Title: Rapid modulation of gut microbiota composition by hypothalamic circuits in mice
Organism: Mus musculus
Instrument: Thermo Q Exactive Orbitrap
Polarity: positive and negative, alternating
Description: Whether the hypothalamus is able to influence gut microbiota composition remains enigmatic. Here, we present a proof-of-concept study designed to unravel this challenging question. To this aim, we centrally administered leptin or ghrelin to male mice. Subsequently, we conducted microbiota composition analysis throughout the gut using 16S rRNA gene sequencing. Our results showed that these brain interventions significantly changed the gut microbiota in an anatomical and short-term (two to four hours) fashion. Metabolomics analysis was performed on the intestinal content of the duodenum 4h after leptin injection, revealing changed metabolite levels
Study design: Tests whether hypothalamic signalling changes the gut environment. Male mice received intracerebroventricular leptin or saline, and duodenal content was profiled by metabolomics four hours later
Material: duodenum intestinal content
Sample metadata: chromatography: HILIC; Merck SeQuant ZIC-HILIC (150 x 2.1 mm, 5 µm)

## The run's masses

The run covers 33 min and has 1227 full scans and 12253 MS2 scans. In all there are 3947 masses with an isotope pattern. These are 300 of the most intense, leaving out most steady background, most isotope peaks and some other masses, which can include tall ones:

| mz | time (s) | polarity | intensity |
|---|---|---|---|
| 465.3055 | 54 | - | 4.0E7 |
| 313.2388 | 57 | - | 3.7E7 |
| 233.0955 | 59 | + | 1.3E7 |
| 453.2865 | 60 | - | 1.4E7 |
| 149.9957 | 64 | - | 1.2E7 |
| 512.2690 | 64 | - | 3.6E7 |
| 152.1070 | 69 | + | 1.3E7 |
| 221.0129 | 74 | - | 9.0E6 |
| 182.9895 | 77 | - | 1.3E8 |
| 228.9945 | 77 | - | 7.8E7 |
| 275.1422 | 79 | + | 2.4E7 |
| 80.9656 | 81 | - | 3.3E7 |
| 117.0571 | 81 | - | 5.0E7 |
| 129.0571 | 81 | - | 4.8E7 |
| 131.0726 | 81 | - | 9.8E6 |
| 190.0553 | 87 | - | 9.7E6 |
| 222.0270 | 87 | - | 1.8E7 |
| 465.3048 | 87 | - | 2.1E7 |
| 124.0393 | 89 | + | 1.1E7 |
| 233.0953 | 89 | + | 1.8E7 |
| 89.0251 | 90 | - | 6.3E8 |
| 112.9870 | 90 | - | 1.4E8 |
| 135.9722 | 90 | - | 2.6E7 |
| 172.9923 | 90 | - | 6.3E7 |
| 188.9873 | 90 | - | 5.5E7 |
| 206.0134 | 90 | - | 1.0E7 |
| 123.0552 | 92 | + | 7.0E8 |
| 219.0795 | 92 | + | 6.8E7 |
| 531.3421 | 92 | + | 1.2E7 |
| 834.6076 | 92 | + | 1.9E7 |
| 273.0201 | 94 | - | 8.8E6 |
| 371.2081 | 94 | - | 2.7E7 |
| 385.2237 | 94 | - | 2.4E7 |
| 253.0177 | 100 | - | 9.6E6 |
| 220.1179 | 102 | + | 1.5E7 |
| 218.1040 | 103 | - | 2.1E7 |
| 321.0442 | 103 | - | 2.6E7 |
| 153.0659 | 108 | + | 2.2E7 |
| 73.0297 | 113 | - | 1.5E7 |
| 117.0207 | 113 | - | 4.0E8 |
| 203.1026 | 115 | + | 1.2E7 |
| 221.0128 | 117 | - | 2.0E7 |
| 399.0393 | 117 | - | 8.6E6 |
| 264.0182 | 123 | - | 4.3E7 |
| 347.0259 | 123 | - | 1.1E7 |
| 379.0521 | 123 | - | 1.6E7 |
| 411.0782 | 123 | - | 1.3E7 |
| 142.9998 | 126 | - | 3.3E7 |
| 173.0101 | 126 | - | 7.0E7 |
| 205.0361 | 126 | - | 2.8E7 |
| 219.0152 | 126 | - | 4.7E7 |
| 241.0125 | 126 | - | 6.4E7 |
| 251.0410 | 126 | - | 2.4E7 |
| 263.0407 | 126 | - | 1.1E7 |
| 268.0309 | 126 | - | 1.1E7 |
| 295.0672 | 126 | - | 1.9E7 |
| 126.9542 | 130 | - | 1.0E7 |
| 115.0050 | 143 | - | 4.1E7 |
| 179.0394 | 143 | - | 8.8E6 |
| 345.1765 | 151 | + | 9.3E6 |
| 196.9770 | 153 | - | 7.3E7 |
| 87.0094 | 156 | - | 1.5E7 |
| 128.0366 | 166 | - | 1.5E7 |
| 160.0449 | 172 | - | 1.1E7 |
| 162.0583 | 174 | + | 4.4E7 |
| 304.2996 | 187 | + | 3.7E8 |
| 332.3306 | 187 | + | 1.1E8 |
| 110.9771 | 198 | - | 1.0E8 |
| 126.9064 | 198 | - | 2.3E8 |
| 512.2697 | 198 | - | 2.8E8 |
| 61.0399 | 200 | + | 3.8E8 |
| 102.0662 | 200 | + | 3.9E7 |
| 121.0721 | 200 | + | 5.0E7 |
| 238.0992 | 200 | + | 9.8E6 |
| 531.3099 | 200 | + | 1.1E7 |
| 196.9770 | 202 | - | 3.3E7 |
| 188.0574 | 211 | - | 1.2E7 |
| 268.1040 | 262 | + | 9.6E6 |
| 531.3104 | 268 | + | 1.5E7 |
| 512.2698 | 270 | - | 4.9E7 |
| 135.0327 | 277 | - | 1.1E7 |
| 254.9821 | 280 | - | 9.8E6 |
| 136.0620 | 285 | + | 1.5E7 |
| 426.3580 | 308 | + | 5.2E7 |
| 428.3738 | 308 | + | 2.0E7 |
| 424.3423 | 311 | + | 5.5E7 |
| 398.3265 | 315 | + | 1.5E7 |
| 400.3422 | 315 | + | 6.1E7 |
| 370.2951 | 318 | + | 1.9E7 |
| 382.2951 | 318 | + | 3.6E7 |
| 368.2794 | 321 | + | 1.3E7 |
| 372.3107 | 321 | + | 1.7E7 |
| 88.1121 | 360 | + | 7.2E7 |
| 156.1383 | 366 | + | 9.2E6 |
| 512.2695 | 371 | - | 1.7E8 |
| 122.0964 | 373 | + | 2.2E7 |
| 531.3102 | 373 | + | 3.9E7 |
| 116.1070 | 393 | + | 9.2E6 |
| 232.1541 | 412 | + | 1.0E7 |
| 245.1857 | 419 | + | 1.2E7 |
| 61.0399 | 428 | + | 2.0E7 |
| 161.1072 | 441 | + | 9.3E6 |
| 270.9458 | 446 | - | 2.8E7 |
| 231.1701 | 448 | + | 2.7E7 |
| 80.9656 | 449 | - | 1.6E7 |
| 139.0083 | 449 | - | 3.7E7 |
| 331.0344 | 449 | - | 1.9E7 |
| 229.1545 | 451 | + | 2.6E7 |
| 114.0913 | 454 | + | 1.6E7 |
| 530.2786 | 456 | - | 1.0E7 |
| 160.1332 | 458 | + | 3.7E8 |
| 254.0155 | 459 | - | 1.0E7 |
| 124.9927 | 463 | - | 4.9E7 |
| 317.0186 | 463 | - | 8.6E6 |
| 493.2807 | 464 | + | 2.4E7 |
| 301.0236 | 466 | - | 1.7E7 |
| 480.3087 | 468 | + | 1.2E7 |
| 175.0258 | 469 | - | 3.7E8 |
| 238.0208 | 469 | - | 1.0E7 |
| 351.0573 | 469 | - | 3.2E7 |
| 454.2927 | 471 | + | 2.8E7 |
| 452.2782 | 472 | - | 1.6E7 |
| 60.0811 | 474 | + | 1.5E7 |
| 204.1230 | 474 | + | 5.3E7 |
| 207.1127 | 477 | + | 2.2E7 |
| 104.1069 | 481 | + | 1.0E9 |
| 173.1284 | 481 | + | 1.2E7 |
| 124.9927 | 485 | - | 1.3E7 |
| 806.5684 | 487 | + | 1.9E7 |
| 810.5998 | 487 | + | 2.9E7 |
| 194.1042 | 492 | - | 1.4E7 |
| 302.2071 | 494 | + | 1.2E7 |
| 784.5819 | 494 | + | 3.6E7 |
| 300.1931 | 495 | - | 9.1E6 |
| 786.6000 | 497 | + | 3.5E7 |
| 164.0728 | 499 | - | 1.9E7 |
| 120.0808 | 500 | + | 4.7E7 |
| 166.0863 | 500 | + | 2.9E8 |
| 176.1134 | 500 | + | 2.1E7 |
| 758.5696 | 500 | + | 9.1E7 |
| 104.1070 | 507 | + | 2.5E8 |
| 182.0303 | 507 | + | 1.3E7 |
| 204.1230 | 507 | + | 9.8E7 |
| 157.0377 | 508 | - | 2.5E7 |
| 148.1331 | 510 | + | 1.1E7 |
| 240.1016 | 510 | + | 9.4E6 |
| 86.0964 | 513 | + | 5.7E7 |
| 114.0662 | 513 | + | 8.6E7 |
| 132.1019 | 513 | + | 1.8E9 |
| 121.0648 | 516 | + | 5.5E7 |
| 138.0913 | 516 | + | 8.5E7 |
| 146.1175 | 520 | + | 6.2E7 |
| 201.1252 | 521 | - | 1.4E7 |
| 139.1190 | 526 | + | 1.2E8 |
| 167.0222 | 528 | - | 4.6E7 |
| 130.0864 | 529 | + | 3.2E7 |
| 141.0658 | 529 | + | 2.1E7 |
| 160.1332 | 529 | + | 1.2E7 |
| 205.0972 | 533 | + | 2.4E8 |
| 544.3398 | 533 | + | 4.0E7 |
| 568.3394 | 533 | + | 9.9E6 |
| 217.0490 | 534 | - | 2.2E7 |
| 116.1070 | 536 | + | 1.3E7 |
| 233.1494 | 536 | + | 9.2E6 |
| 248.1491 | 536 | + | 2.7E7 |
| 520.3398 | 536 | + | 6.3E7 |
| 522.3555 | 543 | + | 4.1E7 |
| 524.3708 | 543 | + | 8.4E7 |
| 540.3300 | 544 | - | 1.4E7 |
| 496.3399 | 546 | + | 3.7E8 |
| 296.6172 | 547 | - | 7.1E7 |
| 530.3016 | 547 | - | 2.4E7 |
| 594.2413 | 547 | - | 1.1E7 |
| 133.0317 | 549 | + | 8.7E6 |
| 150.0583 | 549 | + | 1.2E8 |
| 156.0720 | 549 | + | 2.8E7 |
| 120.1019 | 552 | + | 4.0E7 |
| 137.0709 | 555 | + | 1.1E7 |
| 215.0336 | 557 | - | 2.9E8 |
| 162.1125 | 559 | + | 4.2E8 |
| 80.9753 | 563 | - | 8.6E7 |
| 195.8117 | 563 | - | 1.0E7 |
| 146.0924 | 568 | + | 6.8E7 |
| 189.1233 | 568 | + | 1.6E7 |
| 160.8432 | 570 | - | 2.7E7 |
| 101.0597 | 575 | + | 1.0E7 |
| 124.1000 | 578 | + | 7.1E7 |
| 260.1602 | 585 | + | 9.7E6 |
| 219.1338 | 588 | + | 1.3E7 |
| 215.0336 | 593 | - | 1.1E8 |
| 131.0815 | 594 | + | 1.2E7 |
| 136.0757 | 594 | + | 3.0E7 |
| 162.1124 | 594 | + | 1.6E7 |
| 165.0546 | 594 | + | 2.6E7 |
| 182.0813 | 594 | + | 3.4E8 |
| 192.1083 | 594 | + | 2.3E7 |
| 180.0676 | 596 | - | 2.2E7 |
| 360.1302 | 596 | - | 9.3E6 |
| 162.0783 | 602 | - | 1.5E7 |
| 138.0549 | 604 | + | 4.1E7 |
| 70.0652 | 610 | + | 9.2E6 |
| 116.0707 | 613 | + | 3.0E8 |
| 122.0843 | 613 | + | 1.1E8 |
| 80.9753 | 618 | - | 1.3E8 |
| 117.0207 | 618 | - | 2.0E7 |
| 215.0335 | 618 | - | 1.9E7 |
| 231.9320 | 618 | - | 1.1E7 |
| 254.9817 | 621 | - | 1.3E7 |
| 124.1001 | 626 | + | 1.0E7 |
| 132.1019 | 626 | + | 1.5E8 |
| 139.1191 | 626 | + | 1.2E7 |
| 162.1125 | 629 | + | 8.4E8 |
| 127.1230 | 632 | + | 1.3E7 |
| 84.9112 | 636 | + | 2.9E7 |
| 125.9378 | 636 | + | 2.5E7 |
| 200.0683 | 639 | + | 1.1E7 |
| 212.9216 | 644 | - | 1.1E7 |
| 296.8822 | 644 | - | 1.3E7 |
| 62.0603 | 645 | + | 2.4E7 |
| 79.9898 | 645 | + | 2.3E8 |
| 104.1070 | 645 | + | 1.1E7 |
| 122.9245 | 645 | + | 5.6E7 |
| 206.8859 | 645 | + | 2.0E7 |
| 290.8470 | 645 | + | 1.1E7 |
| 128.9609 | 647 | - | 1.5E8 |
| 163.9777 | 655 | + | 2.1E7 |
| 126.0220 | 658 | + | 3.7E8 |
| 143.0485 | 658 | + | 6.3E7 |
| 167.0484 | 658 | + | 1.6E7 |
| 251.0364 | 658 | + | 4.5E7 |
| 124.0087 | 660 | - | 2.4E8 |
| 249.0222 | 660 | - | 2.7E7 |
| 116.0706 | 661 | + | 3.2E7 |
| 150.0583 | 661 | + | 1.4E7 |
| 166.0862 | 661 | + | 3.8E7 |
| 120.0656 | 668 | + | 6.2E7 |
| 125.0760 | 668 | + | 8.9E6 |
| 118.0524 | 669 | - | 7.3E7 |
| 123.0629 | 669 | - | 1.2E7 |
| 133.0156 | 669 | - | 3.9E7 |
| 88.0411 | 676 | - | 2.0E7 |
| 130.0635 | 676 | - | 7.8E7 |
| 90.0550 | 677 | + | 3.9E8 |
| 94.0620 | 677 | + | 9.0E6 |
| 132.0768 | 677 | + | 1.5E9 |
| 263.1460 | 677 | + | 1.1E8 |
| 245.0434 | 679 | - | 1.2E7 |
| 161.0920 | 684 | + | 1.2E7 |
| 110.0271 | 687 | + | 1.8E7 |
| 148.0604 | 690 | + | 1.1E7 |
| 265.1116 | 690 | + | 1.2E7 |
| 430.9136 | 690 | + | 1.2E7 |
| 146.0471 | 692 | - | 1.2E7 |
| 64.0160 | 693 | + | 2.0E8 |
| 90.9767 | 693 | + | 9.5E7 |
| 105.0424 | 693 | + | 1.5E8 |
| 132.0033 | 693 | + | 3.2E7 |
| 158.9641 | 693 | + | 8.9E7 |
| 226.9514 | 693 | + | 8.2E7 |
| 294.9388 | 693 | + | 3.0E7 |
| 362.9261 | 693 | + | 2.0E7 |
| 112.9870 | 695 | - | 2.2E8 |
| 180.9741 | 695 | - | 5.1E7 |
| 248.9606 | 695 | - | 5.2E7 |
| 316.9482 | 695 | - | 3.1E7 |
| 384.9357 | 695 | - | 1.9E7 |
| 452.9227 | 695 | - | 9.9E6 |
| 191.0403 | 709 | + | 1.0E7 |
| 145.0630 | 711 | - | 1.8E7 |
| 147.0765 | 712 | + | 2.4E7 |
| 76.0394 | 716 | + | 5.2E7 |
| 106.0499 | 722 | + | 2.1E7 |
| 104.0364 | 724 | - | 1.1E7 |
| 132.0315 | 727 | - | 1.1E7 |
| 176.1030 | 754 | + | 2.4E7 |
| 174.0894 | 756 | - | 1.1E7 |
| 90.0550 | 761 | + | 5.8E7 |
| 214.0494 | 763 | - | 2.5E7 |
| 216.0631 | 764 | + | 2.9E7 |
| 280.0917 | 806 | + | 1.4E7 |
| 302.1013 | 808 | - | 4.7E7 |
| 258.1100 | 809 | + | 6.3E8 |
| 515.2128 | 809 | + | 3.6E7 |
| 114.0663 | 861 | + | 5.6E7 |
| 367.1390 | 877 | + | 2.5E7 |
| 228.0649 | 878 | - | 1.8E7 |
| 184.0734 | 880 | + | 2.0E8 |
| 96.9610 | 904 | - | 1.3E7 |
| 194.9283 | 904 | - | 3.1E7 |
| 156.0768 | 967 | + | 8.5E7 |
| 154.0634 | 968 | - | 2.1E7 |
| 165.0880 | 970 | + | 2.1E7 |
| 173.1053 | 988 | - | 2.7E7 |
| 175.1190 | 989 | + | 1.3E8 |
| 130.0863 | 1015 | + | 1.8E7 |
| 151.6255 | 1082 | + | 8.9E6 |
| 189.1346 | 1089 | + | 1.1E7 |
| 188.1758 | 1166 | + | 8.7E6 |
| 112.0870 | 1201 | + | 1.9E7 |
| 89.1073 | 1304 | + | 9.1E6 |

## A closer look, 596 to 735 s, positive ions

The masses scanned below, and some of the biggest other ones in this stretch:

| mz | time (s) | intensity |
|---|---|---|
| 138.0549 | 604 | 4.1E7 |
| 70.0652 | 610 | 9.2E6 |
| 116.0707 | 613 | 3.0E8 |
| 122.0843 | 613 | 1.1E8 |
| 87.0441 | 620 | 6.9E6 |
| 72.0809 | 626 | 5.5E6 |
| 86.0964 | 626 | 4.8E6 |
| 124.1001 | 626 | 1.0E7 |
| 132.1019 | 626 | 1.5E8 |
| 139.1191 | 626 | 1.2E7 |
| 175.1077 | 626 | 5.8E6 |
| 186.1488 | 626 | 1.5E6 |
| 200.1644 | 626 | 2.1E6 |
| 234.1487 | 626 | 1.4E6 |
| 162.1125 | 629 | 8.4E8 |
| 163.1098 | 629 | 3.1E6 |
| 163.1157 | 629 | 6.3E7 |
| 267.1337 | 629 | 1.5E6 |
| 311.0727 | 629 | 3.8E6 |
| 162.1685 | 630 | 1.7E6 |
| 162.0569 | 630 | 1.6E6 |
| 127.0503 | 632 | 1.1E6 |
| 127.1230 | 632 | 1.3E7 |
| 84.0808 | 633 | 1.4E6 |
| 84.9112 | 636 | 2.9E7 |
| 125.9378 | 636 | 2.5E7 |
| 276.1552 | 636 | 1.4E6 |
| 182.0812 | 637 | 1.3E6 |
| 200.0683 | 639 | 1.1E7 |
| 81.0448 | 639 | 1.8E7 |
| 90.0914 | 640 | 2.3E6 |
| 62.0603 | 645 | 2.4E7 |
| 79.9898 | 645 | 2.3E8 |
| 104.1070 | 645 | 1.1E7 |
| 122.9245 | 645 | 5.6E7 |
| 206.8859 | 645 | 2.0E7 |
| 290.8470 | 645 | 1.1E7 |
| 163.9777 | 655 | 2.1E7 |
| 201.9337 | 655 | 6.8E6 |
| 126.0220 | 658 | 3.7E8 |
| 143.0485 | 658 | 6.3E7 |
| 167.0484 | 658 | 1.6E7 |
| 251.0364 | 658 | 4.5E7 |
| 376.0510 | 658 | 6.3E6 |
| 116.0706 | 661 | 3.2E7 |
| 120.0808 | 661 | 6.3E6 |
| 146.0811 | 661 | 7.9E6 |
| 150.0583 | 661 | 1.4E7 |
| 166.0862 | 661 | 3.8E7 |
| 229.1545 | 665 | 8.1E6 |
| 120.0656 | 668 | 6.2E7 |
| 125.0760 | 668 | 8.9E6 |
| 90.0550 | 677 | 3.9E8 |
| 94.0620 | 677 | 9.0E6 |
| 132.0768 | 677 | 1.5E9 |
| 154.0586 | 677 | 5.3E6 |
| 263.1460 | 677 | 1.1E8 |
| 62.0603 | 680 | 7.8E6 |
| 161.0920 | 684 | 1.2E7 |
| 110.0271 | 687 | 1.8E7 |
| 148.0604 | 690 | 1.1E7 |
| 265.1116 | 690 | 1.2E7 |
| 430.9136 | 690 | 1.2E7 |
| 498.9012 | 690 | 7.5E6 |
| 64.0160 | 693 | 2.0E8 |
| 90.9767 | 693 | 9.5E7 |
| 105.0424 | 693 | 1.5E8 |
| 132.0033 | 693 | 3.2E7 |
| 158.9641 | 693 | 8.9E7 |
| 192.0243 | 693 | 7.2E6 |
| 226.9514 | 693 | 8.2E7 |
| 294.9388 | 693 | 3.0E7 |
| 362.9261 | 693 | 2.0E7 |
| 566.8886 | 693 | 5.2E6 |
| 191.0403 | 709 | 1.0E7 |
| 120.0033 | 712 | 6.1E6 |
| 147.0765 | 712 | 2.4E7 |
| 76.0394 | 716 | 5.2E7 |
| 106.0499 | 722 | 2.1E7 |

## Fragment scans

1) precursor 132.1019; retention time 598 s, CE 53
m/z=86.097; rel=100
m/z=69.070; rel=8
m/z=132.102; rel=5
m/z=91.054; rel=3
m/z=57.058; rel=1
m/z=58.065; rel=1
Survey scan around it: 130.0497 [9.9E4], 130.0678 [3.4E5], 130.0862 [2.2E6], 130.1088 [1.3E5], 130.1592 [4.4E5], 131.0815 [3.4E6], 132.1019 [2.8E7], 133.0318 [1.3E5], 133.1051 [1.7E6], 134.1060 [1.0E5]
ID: Assigned ions: 86.097 C5H12N+, 69.070 C5H9+. C6H14NO2+; most likely C6H13NO2 as [M+H]+. No structure assigned. Likely class: Carboxylic acids and derivatives.

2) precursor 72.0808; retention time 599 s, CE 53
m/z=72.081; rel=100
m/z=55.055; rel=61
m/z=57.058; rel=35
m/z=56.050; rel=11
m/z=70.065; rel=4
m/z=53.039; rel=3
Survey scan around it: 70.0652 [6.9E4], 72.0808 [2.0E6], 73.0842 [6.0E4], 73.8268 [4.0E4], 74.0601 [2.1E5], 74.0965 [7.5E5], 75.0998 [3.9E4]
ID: Precursor loses NH3 to 55.055. Assigned ions: 56.050 C3H6N+, 55.055 C4H7+. Composition C4H10N+; not identified further.

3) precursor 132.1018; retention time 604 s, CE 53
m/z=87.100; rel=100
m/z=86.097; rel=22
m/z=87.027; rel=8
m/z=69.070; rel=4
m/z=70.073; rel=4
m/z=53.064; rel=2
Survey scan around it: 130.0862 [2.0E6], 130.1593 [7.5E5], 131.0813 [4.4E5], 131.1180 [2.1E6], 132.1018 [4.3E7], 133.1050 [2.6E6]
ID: Precursor loses CH2O2 to 86.097. Peaks explained: 86.097 C5H12N+, 69.070 C5H9+. C6H14NO2+; most likely C6H13NO2 as [M+H]+. No structure assigned. Much of the strong signal is not assigned to this ion.

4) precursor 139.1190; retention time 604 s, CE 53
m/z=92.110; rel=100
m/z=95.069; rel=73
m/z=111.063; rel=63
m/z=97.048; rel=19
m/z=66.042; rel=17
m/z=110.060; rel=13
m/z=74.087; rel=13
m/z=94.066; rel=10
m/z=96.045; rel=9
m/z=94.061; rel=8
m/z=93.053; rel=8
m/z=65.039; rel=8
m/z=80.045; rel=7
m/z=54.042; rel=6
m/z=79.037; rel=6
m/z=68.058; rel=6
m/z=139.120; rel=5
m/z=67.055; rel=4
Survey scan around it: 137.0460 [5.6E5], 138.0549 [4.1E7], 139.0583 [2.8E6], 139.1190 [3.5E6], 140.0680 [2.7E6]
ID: No confident formula. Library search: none.

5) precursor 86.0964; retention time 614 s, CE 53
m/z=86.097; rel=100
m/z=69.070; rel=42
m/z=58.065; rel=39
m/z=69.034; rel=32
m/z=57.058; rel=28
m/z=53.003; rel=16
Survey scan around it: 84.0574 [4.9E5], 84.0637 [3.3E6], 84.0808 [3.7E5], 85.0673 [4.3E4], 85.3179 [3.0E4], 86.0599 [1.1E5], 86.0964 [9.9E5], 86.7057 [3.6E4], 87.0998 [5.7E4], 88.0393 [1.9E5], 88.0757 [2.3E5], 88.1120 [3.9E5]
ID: This mass peaks at the same time as that of scan 1, which has this ion among its fragments, so it may be a piece broken off in the ion source. Without that clue: Precursor loses NH3 to 69.070, C2H4 to 58.065. Fragments: 69.070 C5H9+, 58.065 C3H8N+. C5H12N+; most likely C5H11N as [M+H]+. No structure assigned.
Chance of each structure for C5H11N [M+H]+: pentan-2-imine, CCCC(C)=N (11%); Piperidine, C1CCNCC1 (10%); something else (79%)

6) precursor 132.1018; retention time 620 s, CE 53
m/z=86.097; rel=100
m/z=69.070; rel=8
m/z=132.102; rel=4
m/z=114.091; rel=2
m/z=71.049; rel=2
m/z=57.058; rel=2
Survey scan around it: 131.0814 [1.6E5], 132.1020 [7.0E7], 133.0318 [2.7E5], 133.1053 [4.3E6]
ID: Precursor loses CH2O2 to 86.097. Assigned ions: 86.097 C5H12N+, 69.070 C5H9+. Tentatively Isoleucine, CCC(C)C(N)C(=O)O or a related isomer (C6H13NO2, [M+H]+). Likely class: Carboxylic acids and derivatives.
Chance of each structure for C6H13NO2 [M+H]+: Isoleucine, CCC(C)C(N)C(=O)O (26%); Leucine, CC(C)CC(N)C(=O)O (9%); Norleucine, CCCCC(N)C(=O)O (3%); something else (62%)

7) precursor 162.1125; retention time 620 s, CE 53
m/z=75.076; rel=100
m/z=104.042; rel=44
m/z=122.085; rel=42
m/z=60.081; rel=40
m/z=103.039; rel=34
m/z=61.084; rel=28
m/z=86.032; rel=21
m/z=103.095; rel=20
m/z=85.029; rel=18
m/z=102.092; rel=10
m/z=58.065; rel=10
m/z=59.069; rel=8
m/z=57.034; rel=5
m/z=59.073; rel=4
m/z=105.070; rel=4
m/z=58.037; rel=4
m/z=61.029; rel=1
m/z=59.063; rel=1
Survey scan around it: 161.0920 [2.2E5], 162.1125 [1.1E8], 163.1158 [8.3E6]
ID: Precursor loses C3H9N to 103.039, C2H4O2 to 102.092. Fragments: 103.039 C4H7O3+, 102.092 C5H12NO+, 85.029 C4H5O2+, 60.081 C3H10N+. Composition C7H16NO3+; not identified further. Much of the strong signal is not assigned to this ion.

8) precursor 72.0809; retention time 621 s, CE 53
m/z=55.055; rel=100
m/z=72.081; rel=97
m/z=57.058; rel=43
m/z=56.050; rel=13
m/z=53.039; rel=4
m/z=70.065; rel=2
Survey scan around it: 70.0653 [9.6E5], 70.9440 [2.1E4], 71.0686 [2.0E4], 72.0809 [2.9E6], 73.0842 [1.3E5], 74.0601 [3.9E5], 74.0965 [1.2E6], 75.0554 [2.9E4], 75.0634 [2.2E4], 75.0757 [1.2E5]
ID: Precursor loses NH3 to 55.055. Peaks explained: 56.050 C3H6N+, 55.055 C4H7+. C4H10N+; most likely C4H9N as [M+H]+. No structure assigned.
Chance of each structure: Pyrrolidine, C1CCNC1 as [M+H]+ (24%); 1-amino-2-methylpropan-2-ol, CC(C)(O)CN as [M+H-H2O]+ (5%); something else (71%)

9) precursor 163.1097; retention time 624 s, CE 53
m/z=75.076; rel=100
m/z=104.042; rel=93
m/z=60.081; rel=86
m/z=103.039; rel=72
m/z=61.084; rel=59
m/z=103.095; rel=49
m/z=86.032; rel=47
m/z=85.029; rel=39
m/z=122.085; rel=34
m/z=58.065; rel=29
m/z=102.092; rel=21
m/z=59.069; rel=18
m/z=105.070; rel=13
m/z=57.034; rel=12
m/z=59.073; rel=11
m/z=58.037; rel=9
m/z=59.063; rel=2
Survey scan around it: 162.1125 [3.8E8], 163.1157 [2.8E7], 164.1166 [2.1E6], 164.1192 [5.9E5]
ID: By mass alone: 105.070 C8H9+, 103.039 C4H7O3+, 102.092 C5H12NO+, 60.081 C3H10N+, 58.065 C3H8N+. No confident formula. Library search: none. The spectrum may be mixed.

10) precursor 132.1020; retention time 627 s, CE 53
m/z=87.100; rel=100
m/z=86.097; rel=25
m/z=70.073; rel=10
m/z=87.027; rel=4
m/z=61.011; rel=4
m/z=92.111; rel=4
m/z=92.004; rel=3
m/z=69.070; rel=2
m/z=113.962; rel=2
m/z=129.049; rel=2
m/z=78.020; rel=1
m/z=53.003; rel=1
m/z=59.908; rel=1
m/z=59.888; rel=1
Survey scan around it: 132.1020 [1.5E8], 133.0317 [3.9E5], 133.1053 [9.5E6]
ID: Precursor loses CH2O2 to 86.097. C6H14NO2+; most likely C6H13NO2 as [M+H]+. No structure assigned. Much of the strong signal is not assigned to this ion.

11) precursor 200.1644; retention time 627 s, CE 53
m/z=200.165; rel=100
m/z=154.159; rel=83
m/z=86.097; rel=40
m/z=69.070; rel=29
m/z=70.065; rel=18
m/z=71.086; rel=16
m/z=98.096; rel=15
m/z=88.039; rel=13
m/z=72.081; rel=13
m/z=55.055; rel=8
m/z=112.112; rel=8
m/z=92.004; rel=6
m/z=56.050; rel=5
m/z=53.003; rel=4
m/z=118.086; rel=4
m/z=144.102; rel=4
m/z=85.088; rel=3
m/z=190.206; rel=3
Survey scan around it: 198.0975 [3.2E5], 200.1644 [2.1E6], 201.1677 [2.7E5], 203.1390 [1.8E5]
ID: Peaks explained: 154.159 C10H20N+, 86.097 C5H12N+, 70.065 C4H8N+, 69.070 C5H9+. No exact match. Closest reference: 2-methyl-2-(piperidin-1-yl)propanoic acid, CC(C)(C(=O)O)N1CCCCC1 ([M+H]+ 172.1332), shifted by +28.0313 (+C2H4). 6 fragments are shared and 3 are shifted. That gives C11H21NO2 ([M+H]+). The scaffold is a hypothesis.

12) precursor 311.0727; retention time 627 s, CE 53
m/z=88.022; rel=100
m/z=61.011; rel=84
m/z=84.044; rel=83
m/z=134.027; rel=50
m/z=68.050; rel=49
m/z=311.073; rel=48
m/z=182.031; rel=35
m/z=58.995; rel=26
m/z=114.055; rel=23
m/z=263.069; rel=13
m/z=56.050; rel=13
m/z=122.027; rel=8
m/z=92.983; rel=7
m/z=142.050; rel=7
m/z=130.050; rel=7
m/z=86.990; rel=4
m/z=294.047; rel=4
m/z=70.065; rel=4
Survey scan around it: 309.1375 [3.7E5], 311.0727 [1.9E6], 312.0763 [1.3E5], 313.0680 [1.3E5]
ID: Precursor loses CH4S to 263.069, C5H7NO3 to 182.031. C10H19N2O5S2+; most likely C10H18N2O5S2 as [M+H]+. No structure assigned. Likely class: Carboxylic acids and derivatives.
Chance of each structure for C10H18N2O5S2 [M+H]+: CSCSCC(NC(=O)CCC(N)C(=O)O)C(=O)O (in silico) (22%); something else (78%)

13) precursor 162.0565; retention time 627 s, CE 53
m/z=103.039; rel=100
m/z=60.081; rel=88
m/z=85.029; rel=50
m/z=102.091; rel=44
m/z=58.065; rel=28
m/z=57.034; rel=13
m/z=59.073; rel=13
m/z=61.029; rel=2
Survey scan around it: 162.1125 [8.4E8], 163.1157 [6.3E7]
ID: By mass alone: 85.029 C4H5O2+. No confident formula. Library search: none. The spectrum may be mixed.

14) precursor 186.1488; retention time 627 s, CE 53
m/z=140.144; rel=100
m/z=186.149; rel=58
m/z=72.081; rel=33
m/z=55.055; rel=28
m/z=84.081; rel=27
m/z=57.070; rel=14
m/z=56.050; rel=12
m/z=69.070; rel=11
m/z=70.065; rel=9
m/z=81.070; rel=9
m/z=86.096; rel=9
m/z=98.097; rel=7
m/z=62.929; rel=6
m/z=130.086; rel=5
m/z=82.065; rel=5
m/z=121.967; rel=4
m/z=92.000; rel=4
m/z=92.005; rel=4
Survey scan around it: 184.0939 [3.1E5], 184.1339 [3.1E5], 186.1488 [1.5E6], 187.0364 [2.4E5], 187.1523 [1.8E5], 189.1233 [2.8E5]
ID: Assigned ions: 140.144 C9H18N+, 84.081 C5H10N+, 72.081 C4H10N+, 57.070 C4H9+, 56.050 C3H6N+, 55.055 C4H7+. C10H20NO2+; most likely C10H19NO2 as [M+H]+. No structure assigned. Likely class: Carboxylic acids and derivatives.
Chance of each structure for C10H19NO2 [M+H]+: 3-methyl-2-(pent-4-enylamino)butanoic acid, C=CCCCNC(C(=O)O)C(C)C (6%); 4-methyl-2-(2-methylpropylideneamino)pentanoic acid, CC(C)C=NC(CC(C)C)C(=O)O (4%); something else (90%)

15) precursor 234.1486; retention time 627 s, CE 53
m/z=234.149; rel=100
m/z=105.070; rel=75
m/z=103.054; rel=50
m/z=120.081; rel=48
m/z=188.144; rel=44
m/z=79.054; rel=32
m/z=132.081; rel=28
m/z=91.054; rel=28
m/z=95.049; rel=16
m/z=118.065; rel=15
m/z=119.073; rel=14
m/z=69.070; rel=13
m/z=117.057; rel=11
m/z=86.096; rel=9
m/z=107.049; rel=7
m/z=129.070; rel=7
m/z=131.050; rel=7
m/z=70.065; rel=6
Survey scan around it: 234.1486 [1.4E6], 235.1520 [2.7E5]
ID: Assigned product ions: 188.144 C13H18N+, 120.081 C8H10N+, 105.070 C8H9+, 103.054 C8H7+. Composition C14H20NO2+; not identified further.

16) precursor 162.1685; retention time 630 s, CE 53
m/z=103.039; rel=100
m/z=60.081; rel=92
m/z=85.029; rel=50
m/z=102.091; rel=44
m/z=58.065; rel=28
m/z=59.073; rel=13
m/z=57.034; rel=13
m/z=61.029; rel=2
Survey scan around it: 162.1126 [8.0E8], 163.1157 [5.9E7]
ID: No confident formula. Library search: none. The spectrum may be mixed.

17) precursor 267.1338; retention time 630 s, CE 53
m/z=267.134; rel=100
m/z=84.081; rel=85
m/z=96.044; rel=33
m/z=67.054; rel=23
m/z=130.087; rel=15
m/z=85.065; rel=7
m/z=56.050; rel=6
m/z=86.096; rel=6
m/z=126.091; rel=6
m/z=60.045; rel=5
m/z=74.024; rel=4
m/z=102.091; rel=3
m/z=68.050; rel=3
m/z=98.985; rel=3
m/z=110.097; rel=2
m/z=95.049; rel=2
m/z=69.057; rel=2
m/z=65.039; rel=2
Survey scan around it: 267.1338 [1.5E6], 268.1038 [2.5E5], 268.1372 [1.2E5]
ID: Peaks explained: 96.044 C5H6NO+, 84.081 C5H10N+, 67.054 C5H7+. C13H19N2O4+; most likely C13H18N2O4 as [M+H]+. No structure assigned. Likely class: Carboxylic acids and derivatives.
Chance of each structure for C13H18N2O4 [M+H]+: CC(=O)NC(CCCCn1ccc(=O)cc1)C(=O)O (in silico) (12%); CC(=O)NC(CCCC[n+]1cccc(O)c1)C(=O)[O-] (in silico) (3%); something else (85%)

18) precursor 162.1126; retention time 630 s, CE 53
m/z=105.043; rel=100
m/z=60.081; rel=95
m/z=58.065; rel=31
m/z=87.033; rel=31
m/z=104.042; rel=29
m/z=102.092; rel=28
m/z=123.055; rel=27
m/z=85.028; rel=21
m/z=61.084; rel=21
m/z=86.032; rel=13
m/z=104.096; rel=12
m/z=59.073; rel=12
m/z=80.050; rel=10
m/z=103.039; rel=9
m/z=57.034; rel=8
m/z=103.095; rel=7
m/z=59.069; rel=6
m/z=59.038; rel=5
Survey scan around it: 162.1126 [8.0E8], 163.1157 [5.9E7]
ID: Precursor loses C2H4O2 to 102.092. Fragment formulas: 103.039 C4H7O3+, 102.092 C5H12NO+, 85.028 C4H5O2+, 80.050 C5H6N+, 60.081 C3H10N+, 58.065 C3H8N+. Composition C7H16NO3+; not identified further. Likely class: Organonitrogen compounds.

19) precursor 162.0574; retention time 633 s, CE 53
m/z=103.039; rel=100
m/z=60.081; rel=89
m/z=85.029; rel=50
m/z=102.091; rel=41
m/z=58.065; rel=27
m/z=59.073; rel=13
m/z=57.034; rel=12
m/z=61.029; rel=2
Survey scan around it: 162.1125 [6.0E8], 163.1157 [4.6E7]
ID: By mass alone: 102.091 C5H12NO+, 85.029 C4H5O2+, 60.081 C3H10N+, 58.065 C3H8N+, 57.034 C3H5O+. No confident formula. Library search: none. The spectrum may be mixed.

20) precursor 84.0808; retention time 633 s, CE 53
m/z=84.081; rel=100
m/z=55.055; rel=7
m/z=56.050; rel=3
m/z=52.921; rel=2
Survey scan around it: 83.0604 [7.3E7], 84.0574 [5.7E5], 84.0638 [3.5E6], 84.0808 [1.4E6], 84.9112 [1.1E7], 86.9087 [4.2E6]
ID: Precursor loses C2H4 to 56.050. Peaks explained: 56.050 C3H6N+, 55.055 C4H7+. C5H10N+; most likely C5H9N as [M+H]+. No structure assigned. The spectrum may be mixed.

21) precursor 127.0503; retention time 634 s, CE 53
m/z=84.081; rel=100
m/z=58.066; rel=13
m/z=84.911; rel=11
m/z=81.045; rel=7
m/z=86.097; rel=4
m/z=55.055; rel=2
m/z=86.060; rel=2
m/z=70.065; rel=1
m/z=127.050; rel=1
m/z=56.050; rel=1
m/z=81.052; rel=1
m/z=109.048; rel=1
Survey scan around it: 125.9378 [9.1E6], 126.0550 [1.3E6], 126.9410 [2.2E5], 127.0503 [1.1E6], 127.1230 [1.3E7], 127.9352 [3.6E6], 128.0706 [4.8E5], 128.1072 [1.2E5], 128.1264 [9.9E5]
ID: C5H7N2O2+; most likely C5H6N2O2 as [M+H]+. No structure assigned. Much of the strong signal is not assigned to this ion. The spectrum may be mixed.

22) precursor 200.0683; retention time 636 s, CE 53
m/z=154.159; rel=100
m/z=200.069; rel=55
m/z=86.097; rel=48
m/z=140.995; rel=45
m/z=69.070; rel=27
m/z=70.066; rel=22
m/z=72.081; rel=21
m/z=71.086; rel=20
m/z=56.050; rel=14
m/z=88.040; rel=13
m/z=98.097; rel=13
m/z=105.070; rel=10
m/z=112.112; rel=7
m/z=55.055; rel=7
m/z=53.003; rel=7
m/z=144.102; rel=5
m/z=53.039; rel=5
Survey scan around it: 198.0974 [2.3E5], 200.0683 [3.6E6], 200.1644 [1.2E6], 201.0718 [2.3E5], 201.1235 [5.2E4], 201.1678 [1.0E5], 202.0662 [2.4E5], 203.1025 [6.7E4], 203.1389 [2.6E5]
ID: Precursor loses C3H9N to 140.995. C7H15KNO3+; most likely C7H15NO3 as [M+K]+. No structure assigned. Likely class: Organonitrogen compounds. Another ion of the same compound would help confirm this.

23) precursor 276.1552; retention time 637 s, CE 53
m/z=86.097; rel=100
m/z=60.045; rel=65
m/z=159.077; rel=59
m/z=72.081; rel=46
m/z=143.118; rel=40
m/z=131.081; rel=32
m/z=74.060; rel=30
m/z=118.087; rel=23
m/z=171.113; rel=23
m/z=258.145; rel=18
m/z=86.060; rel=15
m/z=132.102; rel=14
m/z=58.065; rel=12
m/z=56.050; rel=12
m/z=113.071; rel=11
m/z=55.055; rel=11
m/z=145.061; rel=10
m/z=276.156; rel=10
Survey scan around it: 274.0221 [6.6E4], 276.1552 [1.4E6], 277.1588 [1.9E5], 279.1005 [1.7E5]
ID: Assigned ions: 159.077 C6H11N2O3+, 143.118 C7H15N2O+, 131.081 C5H11N2O2+, 86.097 C5H12N+, 72.081 C4H10N+, 60.045 C2H6NO+. C11H22N3O5+; most likely C11H21N3O5 as [M+H]+. No structure assigned.
Chance of each structure for C11H21N3O5 [M+H]+: Gly-Thr-Val, CC(C)C(NC(=O)C(NC(=O)CN)C(C)O)C(=O)O (29%); Ser-Ala-Val, CC(NC(=O)C(N)CO)C(=O)NC(C(=O)O)C(C)C (13%); Ala-Ser-Val, CC(N)C(=O)NC(CO)C(=O)NC(C(=O)O)C(C)C (3%); something else (55%)

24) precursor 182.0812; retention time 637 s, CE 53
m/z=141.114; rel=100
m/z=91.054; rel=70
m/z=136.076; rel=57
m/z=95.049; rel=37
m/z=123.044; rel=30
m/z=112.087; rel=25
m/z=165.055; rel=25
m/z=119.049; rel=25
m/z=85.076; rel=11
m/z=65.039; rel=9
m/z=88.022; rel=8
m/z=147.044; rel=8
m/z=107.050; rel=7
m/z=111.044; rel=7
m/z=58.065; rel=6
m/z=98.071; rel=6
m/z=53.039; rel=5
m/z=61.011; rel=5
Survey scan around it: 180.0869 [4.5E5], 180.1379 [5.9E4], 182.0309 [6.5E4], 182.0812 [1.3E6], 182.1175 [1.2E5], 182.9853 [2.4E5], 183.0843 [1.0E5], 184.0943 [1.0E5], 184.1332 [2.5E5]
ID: Precursor loses NH3 to 165.055, CH2O2 to 136.076. Fragment formulas: 136.076 C8H10NO+, 95.049 C6H7O+, 91.054 C7H7+. Composition C9H12NO3+; not identified further. Likely class: Carboxylic acids and derivatives.

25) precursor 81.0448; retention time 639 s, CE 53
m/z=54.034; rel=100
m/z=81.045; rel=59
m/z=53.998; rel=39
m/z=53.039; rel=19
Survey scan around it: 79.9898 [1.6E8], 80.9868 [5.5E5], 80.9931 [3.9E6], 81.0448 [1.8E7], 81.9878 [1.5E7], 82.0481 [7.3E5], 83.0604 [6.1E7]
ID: Precursor loses HCN to 54.034. C4H5N2+; most likely C4H4N2 as [M+H]+. No structure assigned.
Chance of each structure: Pyrimidine, c1cncnc1 as [M+H]+ (34%); 1H-imidazol-5-ylmethanol, OCc1cnc[nH]1 as [M+H-H2O]+ (7%); Pyrazine, c1cnccn1 as [M+H]+ (3%); something else (56%)

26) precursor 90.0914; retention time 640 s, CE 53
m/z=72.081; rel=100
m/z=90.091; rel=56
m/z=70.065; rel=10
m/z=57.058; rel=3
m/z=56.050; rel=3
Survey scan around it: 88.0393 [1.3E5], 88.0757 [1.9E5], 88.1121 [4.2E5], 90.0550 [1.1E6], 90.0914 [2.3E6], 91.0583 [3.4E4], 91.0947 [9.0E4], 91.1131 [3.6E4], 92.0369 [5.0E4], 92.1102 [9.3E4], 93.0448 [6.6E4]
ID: Precursor loses H2O to 72.081. [M+H]+ of C4H11NO, probably Dimethylethanolamine, CN(C)CCO. Likely class: Organonitrogen compounds.
Chance of each structure for C4H11NO [M+H]+: Dimethylethanolamine, CN(C)CCO (77%); something else (23%)

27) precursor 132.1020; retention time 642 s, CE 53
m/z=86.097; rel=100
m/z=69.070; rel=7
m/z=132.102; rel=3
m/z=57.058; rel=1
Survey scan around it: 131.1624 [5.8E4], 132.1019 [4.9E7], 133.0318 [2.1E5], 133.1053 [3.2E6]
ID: Precursor loses CH2O2 to 86.097. Fragment formulas: 86.097 C5H12N+, 69.070 C5H9+. C6H14NO2+; most likely C6H13NO2 as [M+H]+. No structure assigned. Likely class: Carboxylic acids and derivatives.
Chance of each structure for C6H13NO2 [M+H]+: Leucine, CC(C)CC(N)C(=O)O (30%); Isoleucine, CCC(C)C(N)C(=O)O (6%); something else (64%)

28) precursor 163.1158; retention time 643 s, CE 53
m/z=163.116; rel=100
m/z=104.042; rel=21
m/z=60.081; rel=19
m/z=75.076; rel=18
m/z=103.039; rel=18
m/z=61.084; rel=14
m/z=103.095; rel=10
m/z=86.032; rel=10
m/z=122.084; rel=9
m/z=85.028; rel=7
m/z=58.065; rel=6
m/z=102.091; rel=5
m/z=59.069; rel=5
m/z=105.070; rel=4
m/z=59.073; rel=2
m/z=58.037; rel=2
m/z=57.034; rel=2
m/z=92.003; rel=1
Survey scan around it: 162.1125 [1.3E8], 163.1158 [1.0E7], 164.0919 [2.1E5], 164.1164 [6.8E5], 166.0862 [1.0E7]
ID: Precursor loses C3H9N to 104.042, C2H4O2 to 103.095. Composition C7H16NO3+; not identified further. What was isolated is the M+1 isotope of that ion.

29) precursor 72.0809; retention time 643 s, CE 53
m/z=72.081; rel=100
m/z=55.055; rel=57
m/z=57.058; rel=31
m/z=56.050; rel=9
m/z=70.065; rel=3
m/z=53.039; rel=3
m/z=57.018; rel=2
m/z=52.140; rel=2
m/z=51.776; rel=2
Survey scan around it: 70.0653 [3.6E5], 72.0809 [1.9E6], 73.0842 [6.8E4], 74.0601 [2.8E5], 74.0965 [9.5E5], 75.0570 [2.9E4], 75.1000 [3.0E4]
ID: Precursor loses NH3 to 55.055. Assigned product ions: 56.050 C3H6N+, 55.055 C4H7+. Composition C4H10N+; not identified further. Possibly formed in the source.

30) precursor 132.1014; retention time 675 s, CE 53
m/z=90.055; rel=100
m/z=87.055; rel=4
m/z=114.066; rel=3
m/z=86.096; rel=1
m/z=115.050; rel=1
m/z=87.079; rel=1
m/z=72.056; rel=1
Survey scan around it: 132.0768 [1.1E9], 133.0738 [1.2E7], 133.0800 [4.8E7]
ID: Composition C6H14NO2+; not identified further. Likely class: Carboxylic acids and derivatives. Possibly formed in the source.

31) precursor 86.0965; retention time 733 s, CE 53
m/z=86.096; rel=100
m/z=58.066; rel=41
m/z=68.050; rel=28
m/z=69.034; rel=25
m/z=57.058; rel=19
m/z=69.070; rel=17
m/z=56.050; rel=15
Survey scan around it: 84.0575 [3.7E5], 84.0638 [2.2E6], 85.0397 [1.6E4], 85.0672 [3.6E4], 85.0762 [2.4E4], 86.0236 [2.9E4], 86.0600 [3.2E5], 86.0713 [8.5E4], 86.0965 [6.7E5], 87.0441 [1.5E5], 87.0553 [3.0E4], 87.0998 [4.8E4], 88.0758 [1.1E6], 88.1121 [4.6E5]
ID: This mass peaks at the same time as that of scan 6, whose fragments include this mass, so it may be a piece formed before the scan. From this scan alone: Fragments: 69.070 C5H9+, 58.066 C3H8N+, 56.050 C3H6N+. C5H12N+; most likely C5H11N as [M+H]+. No structure assigned.
Chance of each structure for C5H11N [M+H]+: pentan-2-imine, CCCC(C)=N (17%); 2-ethyl-3-methylaziridine, CCC1NC1C (5%); something else (78%)

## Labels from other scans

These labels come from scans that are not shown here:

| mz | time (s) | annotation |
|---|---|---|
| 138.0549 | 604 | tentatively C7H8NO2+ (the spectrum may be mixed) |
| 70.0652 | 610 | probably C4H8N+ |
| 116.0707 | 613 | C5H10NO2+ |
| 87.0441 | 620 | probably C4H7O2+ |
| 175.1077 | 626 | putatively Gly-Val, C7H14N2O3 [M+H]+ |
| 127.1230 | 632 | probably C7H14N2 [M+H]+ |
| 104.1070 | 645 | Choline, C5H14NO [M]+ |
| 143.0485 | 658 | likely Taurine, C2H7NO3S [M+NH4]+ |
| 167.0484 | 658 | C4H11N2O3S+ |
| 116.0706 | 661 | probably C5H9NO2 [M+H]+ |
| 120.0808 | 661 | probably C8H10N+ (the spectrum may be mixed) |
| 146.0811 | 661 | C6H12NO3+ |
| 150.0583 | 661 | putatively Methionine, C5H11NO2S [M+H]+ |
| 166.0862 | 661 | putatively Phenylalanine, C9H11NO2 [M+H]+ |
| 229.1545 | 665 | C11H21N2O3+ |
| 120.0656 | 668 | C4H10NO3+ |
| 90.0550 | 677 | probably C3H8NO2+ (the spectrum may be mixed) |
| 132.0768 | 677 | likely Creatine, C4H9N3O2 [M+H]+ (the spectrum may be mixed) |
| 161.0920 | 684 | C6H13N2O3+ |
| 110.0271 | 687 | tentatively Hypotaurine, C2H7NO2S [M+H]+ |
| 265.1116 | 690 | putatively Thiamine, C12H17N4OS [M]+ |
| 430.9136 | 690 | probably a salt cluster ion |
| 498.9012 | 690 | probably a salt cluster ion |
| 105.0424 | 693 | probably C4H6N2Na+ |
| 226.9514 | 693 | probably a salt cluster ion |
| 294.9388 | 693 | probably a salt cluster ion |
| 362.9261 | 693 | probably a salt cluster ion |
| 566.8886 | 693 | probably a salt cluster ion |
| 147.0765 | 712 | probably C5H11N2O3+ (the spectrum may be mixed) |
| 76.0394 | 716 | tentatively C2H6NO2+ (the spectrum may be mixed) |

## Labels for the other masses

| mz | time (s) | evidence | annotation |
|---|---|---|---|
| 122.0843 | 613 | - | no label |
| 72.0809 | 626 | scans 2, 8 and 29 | probably C4H9N [M+H]+ |
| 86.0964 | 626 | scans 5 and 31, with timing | C5H12N+, probably an in-source fragment of the molecule that gives 132.1019 (tentatively Isoleucine or an isomer) |
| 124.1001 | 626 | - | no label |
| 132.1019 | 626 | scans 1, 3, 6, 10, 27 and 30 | tentatively Isoleucine or an isomer, C6H13NO2 [M+H]+ |
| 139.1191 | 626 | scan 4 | no label |
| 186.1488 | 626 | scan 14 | probably C10H19NO2 [M+H]+ |
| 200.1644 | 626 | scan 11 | probably C11H21NO2 [M+H]+ |
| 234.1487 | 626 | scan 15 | C14H20NO2+ |
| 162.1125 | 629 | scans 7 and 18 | probably C7H16NO3+ (the spectrum may be mixed) |
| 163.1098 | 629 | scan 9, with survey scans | probably an isotope peak of 162.1125 |
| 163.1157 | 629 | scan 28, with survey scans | probably an isotope peak of 162.1125 |
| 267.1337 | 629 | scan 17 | probably C13H18N2O4 [M+H]+ |
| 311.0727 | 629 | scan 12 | probably C10H18N2O5S2 [M+H]+ |
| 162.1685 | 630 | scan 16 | no label |
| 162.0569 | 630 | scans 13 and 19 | no label |
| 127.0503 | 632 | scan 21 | probably C5H6N2O2 [M+H]+ (the spectrum may be mixed) |
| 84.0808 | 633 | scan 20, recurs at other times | probably C5H9N [M+H]+ (the spectrum may be mixed) (perhaps background, or a peak's tail) |
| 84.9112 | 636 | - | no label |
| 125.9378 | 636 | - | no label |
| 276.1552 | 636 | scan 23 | probably C11H21N3O5 [M+H]+ |
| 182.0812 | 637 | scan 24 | C9H12NO3+ |
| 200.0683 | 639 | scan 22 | probably C7H15NO3 [M+K]+ |
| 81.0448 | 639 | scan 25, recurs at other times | probably C4H4N2 [M+H]+ (perhaps background, or a peak's tail) |
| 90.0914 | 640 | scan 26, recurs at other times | likely Dimethylethanolamine, C4H11NO [M+H]+ (perhaps background, or a peak's tail) |
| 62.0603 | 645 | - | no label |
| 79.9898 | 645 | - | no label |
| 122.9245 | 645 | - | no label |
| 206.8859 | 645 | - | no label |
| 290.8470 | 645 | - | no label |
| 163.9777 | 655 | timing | probably [M+K]+ of the molecule that gives 143.0485 (likely Taurine) |
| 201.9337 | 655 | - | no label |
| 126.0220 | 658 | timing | probably [M+H]+ of the molecule that gives 143.0485 (likely Taurine) |
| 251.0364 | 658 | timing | probably [2M+H]+ of the molecule that gives 143.0485 (likely Taurine) |
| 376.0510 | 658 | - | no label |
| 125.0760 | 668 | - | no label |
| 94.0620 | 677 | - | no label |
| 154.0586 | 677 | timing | probably [M+Na]+ of the molecule that gives 132.0768 (likely Creatine) |
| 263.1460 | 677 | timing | probably [2M+H]+ of the molecule that gives 132.0768 (likely Creatine) |
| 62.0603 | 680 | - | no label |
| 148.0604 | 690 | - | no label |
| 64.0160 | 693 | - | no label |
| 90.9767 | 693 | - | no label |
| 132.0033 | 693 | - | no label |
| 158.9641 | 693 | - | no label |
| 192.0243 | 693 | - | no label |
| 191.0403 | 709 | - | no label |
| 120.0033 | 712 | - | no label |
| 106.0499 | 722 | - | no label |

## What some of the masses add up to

- At 626 s, 2 masses probably come from one molecule, tentatively Isoleucine or an isomer (C6H13NO2): 132.1019 [M+H]+ and 86.0964 fragment.
- At 658 s, 4 masses probably come from one molecule, likely Taurine (C2H7NO3S): 143.0485 [M+NH4]+, 126.0220 [M+H]+, 163.9777 [M+K]+ and 251.0364 [2M+H]+.
- At 677 s, 3 masses probably come from one molecule, likely Creatine (C4H9N3O2): 132.0768 [M+H]+, 154.0586 [M+Na]+ and 263.1460 [2M+H]+.